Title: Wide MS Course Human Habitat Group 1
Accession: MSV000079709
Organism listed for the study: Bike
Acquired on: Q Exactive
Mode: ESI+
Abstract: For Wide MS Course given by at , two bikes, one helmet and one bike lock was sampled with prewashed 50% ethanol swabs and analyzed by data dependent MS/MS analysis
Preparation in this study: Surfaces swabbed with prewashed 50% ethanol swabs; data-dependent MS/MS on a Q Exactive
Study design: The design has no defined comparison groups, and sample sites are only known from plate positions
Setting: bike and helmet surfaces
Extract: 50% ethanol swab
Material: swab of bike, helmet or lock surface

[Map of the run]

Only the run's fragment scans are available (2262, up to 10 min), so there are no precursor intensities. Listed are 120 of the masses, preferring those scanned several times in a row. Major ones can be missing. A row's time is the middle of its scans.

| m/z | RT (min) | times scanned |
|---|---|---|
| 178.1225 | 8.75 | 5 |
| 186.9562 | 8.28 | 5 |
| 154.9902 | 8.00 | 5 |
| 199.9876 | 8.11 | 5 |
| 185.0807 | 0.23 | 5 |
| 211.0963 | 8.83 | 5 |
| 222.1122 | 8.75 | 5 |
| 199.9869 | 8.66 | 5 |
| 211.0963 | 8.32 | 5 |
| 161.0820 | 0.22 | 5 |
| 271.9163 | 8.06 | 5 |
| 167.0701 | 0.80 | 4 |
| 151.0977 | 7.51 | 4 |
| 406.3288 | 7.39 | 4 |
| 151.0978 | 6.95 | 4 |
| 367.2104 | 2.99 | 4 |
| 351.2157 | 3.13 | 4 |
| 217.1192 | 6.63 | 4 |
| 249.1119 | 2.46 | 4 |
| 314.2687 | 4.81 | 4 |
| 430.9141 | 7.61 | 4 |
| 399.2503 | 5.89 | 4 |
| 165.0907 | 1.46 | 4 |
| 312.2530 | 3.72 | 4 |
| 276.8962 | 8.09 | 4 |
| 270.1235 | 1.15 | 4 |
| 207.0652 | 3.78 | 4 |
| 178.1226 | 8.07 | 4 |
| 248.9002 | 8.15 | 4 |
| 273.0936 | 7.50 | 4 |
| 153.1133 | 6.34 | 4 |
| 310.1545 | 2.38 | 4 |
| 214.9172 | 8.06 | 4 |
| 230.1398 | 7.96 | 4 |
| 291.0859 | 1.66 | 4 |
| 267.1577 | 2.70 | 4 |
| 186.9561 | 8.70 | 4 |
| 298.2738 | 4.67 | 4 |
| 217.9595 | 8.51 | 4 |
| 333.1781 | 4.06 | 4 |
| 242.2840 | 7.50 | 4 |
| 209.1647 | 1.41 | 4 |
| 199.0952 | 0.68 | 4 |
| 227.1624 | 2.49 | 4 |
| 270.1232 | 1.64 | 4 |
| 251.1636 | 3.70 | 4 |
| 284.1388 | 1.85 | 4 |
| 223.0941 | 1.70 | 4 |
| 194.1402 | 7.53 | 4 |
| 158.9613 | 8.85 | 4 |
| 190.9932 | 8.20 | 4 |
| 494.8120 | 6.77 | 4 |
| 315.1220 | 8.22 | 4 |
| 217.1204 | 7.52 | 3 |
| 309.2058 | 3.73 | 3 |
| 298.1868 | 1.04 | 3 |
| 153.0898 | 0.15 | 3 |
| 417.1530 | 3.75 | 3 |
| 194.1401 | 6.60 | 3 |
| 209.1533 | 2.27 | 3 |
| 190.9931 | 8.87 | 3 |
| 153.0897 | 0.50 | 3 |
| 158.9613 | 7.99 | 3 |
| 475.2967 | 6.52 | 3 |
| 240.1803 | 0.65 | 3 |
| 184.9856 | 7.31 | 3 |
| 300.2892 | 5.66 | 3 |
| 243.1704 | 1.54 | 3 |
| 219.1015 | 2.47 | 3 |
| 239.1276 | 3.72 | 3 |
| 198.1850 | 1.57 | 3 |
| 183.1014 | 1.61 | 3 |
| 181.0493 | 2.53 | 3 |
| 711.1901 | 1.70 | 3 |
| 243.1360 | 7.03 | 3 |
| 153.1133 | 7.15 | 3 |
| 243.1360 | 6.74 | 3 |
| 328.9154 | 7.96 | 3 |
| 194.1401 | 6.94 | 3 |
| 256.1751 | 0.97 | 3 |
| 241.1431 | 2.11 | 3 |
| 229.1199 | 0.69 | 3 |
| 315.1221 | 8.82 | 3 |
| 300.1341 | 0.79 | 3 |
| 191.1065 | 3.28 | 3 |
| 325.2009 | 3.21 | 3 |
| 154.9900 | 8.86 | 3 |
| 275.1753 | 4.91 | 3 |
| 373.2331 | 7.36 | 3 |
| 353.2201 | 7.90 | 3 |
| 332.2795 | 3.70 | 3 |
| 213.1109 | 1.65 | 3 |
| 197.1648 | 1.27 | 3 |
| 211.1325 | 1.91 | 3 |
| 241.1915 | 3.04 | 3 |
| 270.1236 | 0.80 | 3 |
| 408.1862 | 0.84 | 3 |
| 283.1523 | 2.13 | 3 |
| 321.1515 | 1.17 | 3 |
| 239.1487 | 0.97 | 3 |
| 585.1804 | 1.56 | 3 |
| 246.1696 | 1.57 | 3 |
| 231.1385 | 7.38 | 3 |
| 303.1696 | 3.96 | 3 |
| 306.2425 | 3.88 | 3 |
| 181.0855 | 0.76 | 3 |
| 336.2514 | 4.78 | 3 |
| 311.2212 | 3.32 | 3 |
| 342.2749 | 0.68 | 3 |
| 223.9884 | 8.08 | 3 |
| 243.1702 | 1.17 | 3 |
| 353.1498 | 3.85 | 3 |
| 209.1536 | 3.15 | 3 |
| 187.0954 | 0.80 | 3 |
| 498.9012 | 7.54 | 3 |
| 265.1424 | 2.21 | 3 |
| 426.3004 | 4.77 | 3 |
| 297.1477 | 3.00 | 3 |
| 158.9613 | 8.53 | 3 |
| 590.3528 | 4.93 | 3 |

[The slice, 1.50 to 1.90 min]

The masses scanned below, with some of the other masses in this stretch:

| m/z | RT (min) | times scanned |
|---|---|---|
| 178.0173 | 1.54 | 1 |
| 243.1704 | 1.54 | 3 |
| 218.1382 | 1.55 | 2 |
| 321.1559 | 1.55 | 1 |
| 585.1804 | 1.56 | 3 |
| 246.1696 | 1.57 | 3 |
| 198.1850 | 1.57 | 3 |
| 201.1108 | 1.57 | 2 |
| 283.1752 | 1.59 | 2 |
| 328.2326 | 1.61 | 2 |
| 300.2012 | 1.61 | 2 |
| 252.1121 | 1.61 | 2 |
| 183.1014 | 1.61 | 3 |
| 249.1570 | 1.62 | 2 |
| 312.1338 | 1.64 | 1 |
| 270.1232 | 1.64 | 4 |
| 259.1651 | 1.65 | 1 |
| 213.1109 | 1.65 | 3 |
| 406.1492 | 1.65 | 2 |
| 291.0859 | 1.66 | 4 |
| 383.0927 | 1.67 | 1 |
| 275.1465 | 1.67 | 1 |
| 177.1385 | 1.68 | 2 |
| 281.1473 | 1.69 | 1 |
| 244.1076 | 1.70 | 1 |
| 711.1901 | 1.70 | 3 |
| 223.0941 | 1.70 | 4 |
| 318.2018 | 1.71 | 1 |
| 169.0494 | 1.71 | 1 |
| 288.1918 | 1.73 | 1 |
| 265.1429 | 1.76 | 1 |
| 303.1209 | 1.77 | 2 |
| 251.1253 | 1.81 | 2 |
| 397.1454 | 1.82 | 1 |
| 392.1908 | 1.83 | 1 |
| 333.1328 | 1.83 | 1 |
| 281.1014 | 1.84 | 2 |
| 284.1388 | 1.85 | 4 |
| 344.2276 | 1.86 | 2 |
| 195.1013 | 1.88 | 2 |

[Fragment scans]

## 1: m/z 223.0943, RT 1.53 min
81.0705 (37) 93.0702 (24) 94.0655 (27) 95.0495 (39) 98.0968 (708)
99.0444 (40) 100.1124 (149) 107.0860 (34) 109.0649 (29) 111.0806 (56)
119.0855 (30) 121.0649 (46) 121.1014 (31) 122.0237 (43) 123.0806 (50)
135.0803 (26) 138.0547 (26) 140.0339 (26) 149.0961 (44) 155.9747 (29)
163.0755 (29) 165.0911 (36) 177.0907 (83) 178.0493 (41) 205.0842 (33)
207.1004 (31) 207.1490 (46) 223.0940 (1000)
Ion formula C10H16NaO4+; adduct and structure open. This scan alone may not settle the call.

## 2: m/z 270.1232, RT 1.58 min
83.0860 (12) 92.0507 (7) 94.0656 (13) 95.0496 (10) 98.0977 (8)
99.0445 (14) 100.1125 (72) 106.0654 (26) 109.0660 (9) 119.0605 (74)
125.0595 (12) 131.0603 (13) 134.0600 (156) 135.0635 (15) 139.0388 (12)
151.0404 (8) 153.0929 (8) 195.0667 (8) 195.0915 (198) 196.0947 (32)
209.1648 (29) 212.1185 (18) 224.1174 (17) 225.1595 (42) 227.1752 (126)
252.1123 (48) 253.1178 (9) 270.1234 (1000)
C15H16N3O2+; most likely C15H15N3O2 as [M+H]+. No structure assigned. This scan alone may not settle the call. Confidence 0.91.
Peak formulas, by exact mass:
83.0860 = C6H11+ (loss of C9H5N3O2)
94.0656 = C6H8N+ (loss of C9H8N2O2)
95.0496 = C6H7O+ (loss of C9H9N3O)
99.0445 = C5H7O2+ (loss of C10H9N3)
106.0654 = C7H8N+ (loss of C8H8N2O2)
119.0605 = C7H7N2+ (loss of C8H9NO2)
125.0595 = C7H9O2+ (loss of C8H7N3)
131.0603 = C8H7N2+ (loss of C7H9NO2)
134.0600 = C8H8NO+ (loss of C7H8N2O)
195.0915 = C13H11N2+ (loss of C2H5NO2)
212.1185 = C13H14N3+ (loss of C2H2O2)
224.1174 = C14H14N3+ (loss of CH2O2)
252.1123 = C15H14N3O+ (loss of H2O)
270.1234 = C15H16N3O2+ (precursor)

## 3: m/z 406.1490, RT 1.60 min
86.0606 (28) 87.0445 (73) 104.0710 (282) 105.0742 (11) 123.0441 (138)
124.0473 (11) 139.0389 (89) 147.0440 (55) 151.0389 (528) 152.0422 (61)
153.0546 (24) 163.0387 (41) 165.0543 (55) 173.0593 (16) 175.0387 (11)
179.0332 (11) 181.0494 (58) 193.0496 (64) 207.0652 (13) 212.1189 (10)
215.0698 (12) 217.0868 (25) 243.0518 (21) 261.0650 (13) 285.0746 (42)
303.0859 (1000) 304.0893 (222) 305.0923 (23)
C20H24NO8+; most likely C20H23NO8 as [M+H]+. No structure assigned. Confidence 0.95. Class: Flavonoids.
Candidates for C20H23NO8 [M+H]+, with the chance of each:
O=C(O)CCCNCc1c(O)cc(O)c2c1OC(c1ccc(O)c(O)c1)C(O)C2 (in silico), p=20%
none of these, p=80%
Peak formulas, by exact mass:
87.0445 = C4H7O2+
104.0710 = C4H10NO2+
123.0441 = C7H7O2+
139.0389 = C7H7O3+
147.0440 = C9H7O2+
151.0389 = C8H7O3+
163.0387 = C9H7O3+
165.0543 = C9H9O3+
181.0494 = C9H9O4+
193.0496 = C10H9O4+
285.0746 = C16H13O5+ (loss of C4H11NO3)
303.0859 = C16H15O6+ (loss of C4H9NO2)

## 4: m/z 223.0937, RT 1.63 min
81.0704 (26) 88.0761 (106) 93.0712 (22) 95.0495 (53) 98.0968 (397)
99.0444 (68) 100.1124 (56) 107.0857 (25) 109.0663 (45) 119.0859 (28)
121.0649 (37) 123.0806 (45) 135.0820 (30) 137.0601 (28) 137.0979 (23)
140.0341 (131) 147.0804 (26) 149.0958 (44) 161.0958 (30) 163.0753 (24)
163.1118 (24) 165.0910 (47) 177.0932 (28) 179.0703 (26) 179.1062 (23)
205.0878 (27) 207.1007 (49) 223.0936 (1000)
Ion formula C10H16NaO4+; adduct and structure open. This scan alone may not settle the call.

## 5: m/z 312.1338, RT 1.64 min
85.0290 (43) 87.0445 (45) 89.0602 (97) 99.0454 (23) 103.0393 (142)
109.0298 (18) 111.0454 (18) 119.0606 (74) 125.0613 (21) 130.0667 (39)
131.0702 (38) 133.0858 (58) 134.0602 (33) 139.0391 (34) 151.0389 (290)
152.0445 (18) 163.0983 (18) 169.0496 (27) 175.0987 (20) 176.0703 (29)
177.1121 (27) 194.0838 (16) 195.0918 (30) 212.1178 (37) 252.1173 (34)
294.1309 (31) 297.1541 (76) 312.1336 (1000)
C17H18N3O3+; most likely C17H17N3O3 as [M+H]+. No structure assigned. Confidence 0.77.
Peak formulas, by exact mass:
85.0290 = C4H5O2+
87.0445 = C4H7O2+
103.0393 = C4H7O3+
119.0606 = C7H7N2+ (loss of C10H11NO3)
131.0702 = C6H11O3+ (loss of C11H7N3)
134.0602 = C8H8NO+ (loss of C9H10N2O2)
139.0391 = C7H7O3+ (loss of C10H11N3)
151.0389 = C8H7O3+ (loss of C9H11N3)
176.0703 = C10H10NO2+ (loss of C7H8N2O)
195.0918 = C13H11N2+ (loss of C4H7NO3)
212.1178 = C13H14N3+ (loss of C4H4O3)
312.1336 = C17H18N3O3+ (precursor)

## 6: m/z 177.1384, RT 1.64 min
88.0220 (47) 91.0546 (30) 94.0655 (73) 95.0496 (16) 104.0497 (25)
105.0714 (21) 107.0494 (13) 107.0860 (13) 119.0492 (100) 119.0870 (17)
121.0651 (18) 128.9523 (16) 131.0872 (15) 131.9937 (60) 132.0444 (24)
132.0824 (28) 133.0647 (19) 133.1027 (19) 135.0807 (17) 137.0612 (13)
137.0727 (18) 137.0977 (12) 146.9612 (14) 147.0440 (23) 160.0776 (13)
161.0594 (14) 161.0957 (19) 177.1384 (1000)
Best ion formula, uncertain: C11H17N2+.

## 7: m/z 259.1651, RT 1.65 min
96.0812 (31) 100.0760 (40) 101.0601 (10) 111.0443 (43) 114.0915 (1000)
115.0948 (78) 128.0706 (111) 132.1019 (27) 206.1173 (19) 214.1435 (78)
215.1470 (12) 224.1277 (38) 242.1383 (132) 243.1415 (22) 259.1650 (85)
C12H23N2O4+; most likely C12H22N2O4 as [M+H]+. No structure assigned. Confidence 0.98. Class: Fatty Acyls.
Candidates for C12H22N2O4 [M+H]+, with the chance of each:
NC(=O)CCCCC(=O)NCCCCCC(=O)O (in silico), p=11%
none of these, p=89%
Peak formulas, by exact mass:
111.0443 = C6H7O2+ (loss of C6H16N2O2)
114.0915 = C6H12NO+ (loss of C6H11NO3)
128.0706 = C6H10NO2+ (loss of C6H13NO2)
214.1435 = C11H20NO3+ (loss of CH3NO)
242.1383 = C12H20NO4+ (loss of NH3)
259.1650 = C12H23N2O4+ (precursor)

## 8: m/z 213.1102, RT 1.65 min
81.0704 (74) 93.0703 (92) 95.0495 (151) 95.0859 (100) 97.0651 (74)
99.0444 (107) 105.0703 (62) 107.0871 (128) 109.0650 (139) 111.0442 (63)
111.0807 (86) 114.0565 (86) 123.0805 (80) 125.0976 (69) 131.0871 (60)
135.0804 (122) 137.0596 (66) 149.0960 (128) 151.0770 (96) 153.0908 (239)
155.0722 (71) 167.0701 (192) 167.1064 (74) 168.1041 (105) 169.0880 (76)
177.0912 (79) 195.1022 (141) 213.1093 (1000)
Best ion formula, uncertain: C9H18NaO4+. The call may need more than this one scan.

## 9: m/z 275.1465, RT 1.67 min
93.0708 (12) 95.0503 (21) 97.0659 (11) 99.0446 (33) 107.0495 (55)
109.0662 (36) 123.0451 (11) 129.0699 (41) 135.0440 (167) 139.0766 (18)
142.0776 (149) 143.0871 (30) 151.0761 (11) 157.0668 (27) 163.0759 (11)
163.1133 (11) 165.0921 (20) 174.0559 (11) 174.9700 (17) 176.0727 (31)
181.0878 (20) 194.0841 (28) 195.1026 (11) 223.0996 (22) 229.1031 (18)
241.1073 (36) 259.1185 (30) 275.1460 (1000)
By mass alone: 129.0699 C10H9+, 107.0495 C7H7O+.

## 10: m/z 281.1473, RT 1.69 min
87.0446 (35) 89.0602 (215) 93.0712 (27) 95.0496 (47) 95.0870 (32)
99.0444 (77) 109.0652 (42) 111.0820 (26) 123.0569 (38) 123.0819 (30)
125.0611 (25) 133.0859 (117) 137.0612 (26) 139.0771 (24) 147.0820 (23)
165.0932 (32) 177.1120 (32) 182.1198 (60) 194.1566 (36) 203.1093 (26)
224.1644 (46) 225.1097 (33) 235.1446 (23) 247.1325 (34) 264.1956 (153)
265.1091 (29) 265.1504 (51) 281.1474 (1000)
Comes out with scan 7, and together they fit one molecule, C12H22N2O4, as [M+H]+ there and [M+Na]+ here. That would make the ion C12H22N2NaO4+.

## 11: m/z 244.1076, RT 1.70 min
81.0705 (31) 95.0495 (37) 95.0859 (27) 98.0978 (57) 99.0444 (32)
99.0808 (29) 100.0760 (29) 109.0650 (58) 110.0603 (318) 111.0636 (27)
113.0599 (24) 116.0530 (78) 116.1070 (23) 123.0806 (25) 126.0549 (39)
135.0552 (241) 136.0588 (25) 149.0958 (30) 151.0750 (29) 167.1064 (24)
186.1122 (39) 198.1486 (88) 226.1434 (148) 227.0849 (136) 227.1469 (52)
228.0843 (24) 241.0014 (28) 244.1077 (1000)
C13H14N3O2+; most likely C13H13N3O2 as [M+H]+. No structure assigned. Confidence 0.84.
Peak formulas, by exact mass:
81.0705 = C6H9+ (loss of C7H5N3O2)
95.0495 = C6H7O+ (loss of C7H7N3O)
95.0859 = C7H11+ (loss of C6H3N3O2)
99.0444 = C5H7O2+ (loss of C8H7N3)
100.0760 = C5H10NO+ (loss of C8H4N2O)
109.0650 = C7H9O+ (loss of C6H5N3O)
110.0603 = C6H8NO+ (loss of C7H6N2O)
113.0599 = C6H9O2+ (loss of C7H5N3)
123.0806 = C8H11O+ (loss of C5H3N3O)
126.0549 = C6H8NO2+ (loss of C7H6N2)
135.0552 = C7H7N2O+ (loss of C6H7NO)
149.0958 = C10H13O+ (loss of C3HN3O)
151.0750 = C9H11O2+ (loss of C4H3N3)
244.1077 = C13H14N3O2+ (precursor)

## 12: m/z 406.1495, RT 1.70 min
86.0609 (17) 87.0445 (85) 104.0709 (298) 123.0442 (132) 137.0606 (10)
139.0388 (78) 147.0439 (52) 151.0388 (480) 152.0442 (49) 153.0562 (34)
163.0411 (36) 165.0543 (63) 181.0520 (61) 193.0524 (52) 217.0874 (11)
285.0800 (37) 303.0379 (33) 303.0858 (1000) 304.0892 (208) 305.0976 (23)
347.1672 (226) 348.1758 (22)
C20H24NO8+; most likely C20H23NO8 as [M+H]+. No structure assigned. Confidence 0.75.
Candidates for C20H23NO8 [M+H]+, with the chance of each:
O=C(O)CCCNCc1c(O)cc(O)c2c1OC(c1ccc(O)c(O)c1)C(O)C2 (in silico), p=14%
none of these, p=86%
Peak formulas, by exact mass:
87.0445 = C4H7O2+
104.0709 = C4H10NO2+
123.0442 = C7H7O2+
139.0388 = C7H7O3+
147.0439 = C9H7O2+
151.0388 = C8H7O3+
165.0543 = C9H9O3+
303.0858 = C16H15O6+ (loss of C4H9NO2)

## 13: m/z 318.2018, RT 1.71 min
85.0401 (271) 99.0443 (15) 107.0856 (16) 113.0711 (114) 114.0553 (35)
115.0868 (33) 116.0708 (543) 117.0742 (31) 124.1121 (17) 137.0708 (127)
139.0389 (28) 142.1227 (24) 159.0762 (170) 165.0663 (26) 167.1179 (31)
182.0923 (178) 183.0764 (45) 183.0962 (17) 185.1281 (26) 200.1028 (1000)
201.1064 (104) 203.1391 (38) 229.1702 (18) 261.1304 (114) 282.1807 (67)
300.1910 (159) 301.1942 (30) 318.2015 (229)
Best ion formula, uncertain: C14H28N3O5+. Confidence 0.61.
Peak formulas, by exact mass:
85.0401 = C3H5N2O+
113.0711 = C5H9N2O+
116.0708 = C5H10NO2+
137.0708 = C7H9N2O+
159.0762 = C6H11N2O3+ (loss of C8H17NO2)
200.1028 = C8H14N3O3+ (loss of C6H14O2)
282.1807 = C14H24N3O3+ (loss of 2 H2O)
300.1910 = C14H26N3O4+ (loss of H2O)
318.2015 = C14H28N3O5+ (precursor)

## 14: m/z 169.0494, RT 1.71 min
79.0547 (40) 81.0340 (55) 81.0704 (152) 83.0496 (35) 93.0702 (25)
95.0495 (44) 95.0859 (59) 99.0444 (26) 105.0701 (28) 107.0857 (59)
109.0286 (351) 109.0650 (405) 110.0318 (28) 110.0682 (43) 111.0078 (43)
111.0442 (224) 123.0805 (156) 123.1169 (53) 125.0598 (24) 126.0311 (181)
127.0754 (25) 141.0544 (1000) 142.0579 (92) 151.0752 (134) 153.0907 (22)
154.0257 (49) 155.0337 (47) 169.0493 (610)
Ion formula C8H9O4+; adduct and structure open. Confidence 1.00.
Peak formulas, by exact mass:
79.0547 = C6H7+ (loss of C2H2O4)
81.0340 = C5H5O+ (loss of C3H4O3)
81.0704 = C6H9+ (loss of C2O4)
95.0495 = C6H7O+ (loss of C2H2O3)
109.0286 = C6H5O2+ (loss of C2H4O2)
111.0078 = C5H3O3+ (loss of C3H6O)
111.0442 = C6H7O2+ (loss of C2H2O2)
126.0311 = C6H6O3+•
141.0544 = C7H9O3+ (loss of CO)
155.0337 = C7H7O4+ (loss of CH2)
169.0493 = C8H9O4+ (precursor)

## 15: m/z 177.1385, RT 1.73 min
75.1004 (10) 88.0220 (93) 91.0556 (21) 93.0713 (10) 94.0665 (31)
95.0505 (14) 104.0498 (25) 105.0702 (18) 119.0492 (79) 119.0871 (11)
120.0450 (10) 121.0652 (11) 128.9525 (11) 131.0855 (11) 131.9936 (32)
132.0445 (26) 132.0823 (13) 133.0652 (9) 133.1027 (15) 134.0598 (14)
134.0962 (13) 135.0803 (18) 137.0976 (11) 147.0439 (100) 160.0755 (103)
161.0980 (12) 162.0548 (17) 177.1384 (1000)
Best ion formula, uncertain: C11H17N2+.

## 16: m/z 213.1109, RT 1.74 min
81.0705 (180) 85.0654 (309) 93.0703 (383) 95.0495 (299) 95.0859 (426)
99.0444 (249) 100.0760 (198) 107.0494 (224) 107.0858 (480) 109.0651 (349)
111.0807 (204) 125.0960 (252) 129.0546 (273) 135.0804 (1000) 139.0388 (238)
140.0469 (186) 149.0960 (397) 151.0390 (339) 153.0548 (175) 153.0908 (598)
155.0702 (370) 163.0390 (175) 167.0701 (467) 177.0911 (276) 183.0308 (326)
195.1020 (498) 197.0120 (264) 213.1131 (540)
Best ion formula, uncertain: C11H17O4+. This scan alone may not settle the call. Confidence 0.87.
Peak formulas, by exact mass:
81.0705 = C6H9+ (loss of C5H8O4)
85.0654 = C5H9O+ (loss of C6H8O3)
93.0703 = C7H9+ (loss of C4H8O4)
95.0495 = C6H7O+ (loss of C5H10O3)
95.0859 = C7H11+ (loss of C4H6O4)
99.0444 = C5H7O2+ (loss of C6H10O2)
107.0494 = C7H7O+ (loss of C4H10O3)
107.0858 = C8H11+ (loss of C3H6O4)
109.0651 = C7H9O+ (loss of C4H8O3)
111.0807 = C7H11O+ (loss of C4H6O3)
125.0960 = C8H13O+ (loss of C3H4O3)
129.0546 = C6H9O3+ (loss of C5H8O)
135.0804 = C9H11O+ (loss of C2H6O3)
139.0388 = C7H7O3+ (loss of C4H10O)
140.0469 = C7H8O3+•
149.0960 = C10H13O+ (loss of CH2O2 + H2O)
151.0390 = C8H7O3+
153.0548 = C8H9O3+ (loss of C3H8O)
153.0908 = C9H13O2+ (loss of C2H4O2)
155.0702 = C8H11O3+ (loss of C3H6O)
167.0701 = C9H11O3+ (loss of C2H6O)
177.0911 = C11H13O2+ (loss of 2 H2O)
195.1020 = C11H15O3+ (loss of H2O)
213.1131 = C11H17O4+ (precursor)

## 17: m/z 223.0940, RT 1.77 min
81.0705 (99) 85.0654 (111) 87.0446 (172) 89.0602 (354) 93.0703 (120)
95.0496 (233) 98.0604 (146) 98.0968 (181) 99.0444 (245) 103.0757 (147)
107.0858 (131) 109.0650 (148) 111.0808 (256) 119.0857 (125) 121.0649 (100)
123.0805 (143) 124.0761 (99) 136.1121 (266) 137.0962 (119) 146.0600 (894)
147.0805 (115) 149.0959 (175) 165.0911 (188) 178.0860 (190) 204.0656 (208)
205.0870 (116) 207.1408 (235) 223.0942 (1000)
C10H16NaO4+; most likely C10H16O4 as [M+Na]+. No structure assigned. This scan alone may not settle the call. Confidence 0.82.
Peak formulas, by exact mass:
81.0705 = C6H9+ (loss of C4H7NaO4)
85.0654 = C5H9O+ (loss of C5H7NaO3)
87.0446 = C4H7O2+ (loss of C6H9NaO2)
89.0602 = C4H9O2+ (loss of C6H7NaO2)
93.0703 = C7H9+ (loss of C3H7NaO4)
95.0496 = C6H7O+ (loss of C4H9NaO3)
99.0444 = C5H7O2+ (loss of C5H9NaO2)
103.0757 = C5H11O2+ (loss of C5H5NaO2)
107.0858 = C8H11+ (loss of C2H5NaO4)
109.0650 = C7H9O+ (loss of C3H7NaO3)
111.0808 = C7H11O+ (loss of C3H5NaO3)
119.0857 = C9H11+
121.0649 = C8H9O+
123.0805 = C8H11O+ (loss of C2H5NaO3)
137.0962 = C9H13O+ (loss of CH3NaO3)
147.0805 = C10H11O+
149.0959 = C10H13O+
165.0911 = C10H13O2+
223.0942 = C10H16NaO4+ (precursor)

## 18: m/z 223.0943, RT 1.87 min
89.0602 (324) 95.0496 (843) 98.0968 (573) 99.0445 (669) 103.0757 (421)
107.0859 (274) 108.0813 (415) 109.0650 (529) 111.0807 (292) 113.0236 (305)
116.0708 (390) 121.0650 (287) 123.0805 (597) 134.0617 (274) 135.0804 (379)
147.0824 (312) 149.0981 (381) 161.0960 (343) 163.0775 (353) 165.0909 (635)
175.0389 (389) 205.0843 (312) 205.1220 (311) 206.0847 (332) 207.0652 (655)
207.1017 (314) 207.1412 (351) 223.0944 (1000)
C10H16NaO4+; most likely C10H16O4 as [M+Na]+. No structure assigned. This scan alone may not settle the call. Confidence 0.81.
Peak formulas, by exact mass:
89.0602 = C4H9O2+ (loss of C6H7NaO2)
95.0496 = C6H7O+ (loss of C4H9NaO3)
99.0445 = C5H7O2+ (loss of C5H9NaO2)
103.0757 = C5H11O2+ (loss of C5H5NaO2)
107.0859 = C8H11+ (loss of C2H5NaO4)
109.0650 = C7H9O+ (loss of C3H7NaO3)
111.0807 = C7H11O+ (loss of C3H5NaO3)
113.0236 = C5H5O3+ (loss of C5H11NaO)
121.0650 = C8H9O+
123.0805 = C8H11O+ (loss of C2H5NaO3)
135.0804 = C9H11O+
165.0909 = C10H13O2+
205.0843 = C10H14NaO3+ (loss of H2O)
223.0944 = C10H16NaO4+ (precursor)

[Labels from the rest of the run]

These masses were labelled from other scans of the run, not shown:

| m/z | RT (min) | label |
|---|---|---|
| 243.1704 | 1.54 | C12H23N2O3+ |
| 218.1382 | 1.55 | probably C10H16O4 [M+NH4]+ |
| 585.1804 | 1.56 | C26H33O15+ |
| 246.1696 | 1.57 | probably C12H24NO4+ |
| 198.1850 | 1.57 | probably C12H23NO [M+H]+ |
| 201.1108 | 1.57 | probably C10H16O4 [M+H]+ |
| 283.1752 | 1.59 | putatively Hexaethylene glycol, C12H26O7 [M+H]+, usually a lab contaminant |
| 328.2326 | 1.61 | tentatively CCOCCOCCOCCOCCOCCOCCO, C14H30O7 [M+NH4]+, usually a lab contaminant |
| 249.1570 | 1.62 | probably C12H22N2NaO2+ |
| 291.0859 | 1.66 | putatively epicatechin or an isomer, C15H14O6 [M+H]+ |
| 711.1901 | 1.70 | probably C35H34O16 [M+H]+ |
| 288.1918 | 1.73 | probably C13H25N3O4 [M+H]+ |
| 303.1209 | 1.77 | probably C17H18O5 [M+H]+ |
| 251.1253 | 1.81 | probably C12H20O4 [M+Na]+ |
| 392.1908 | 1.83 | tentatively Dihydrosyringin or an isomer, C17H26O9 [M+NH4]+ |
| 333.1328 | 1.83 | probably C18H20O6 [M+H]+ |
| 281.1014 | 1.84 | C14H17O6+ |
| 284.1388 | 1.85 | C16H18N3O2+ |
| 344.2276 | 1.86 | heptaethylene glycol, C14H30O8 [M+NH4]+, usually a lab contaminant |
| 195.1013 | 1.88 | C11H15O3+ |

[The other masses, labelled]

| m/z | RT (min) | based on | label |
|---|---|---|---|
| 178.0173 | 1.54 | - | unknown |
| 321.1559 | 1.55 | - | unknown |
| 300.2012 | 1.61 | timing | probably [M+NH4]+ of the molecule that gives 283.1752 (putatively Hexaethylene glycol), usually a lab contaminant |
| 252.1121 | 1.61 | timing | probably [M+H-H2O]+ of the molecule that gives 270.1232 (C15H15N3O2) |
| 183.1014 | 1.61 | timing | probably [M+H-H2O]+ of the molecule that gives 218.1382 (C10H16O4) |
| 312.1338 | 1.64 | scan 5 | probably C17H17N3O3 [M+H]+ |
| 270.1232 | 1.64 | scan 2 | probably C15H15N3O2 [M+H]+ |
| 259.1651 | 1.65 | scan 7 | probably C12H22N2O4 [M+H]+ |
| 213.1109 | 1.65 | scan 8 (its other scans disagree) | tentatively C9H18NaO4+ |
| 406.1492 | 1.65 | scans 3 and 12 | probably C20H23NO8 [M+H]+ |
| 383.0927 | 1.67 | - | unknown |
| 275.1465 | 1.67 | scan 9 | unknown |
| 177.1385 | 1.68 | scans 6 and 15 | tentatively C11H17N2+ |
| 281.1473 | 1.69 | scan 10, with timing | probably [M+Na]+ of the molecule that gives 259.1651 (C12H22N2O4) |
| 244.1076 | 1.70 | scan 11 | probably C13H13N3O2 [M+H]+ |
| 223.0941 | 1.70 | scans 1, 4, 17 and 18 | probably C10H16O4 [M+Na]+ |
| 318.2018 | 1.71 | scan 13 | tentatively C14H28N3O5+ |
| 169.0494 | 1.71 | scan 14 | C8H9O4+ |
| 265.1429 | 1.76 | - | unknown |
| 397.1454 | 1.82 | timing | probably [M+Na]+ of the molecule that gives 392.1908 (tentatively Dihydrosyringin or an isomer) |

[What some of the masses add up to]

- At 1.55 min, 2 masses probably come from one molecule, C10H16O4: 218.1382 [M+NH4]+ and 183.1014 [M+H-H2O]+.
- At 1.59 min, 2 masses probably come from one molecule, putatively Hexaethylene glycol (C12H26O7), usually a lab contaminant: 283.1752 [M+H]+ and 300.2012 [M+NH4]+.
- At 1.64 min, 2 masses probably come from one molecule, C15H15N3O2: 270.1232 [M+H]+ and 252.1121 [M+H-H2O]+.
- At 1.65 min, 2 masses probably come from one molecule, C12H22N2O4: 259.1651 [M+H]+ and 281.1473 [M+Na]+.
- At 1.83 min, 2 masses probably come from one molecule, tentatively Dihydrosyringin or an isomer (C17H26O9): 392.1908 [M+NH4]+ and 397.1454 [M+Na]+.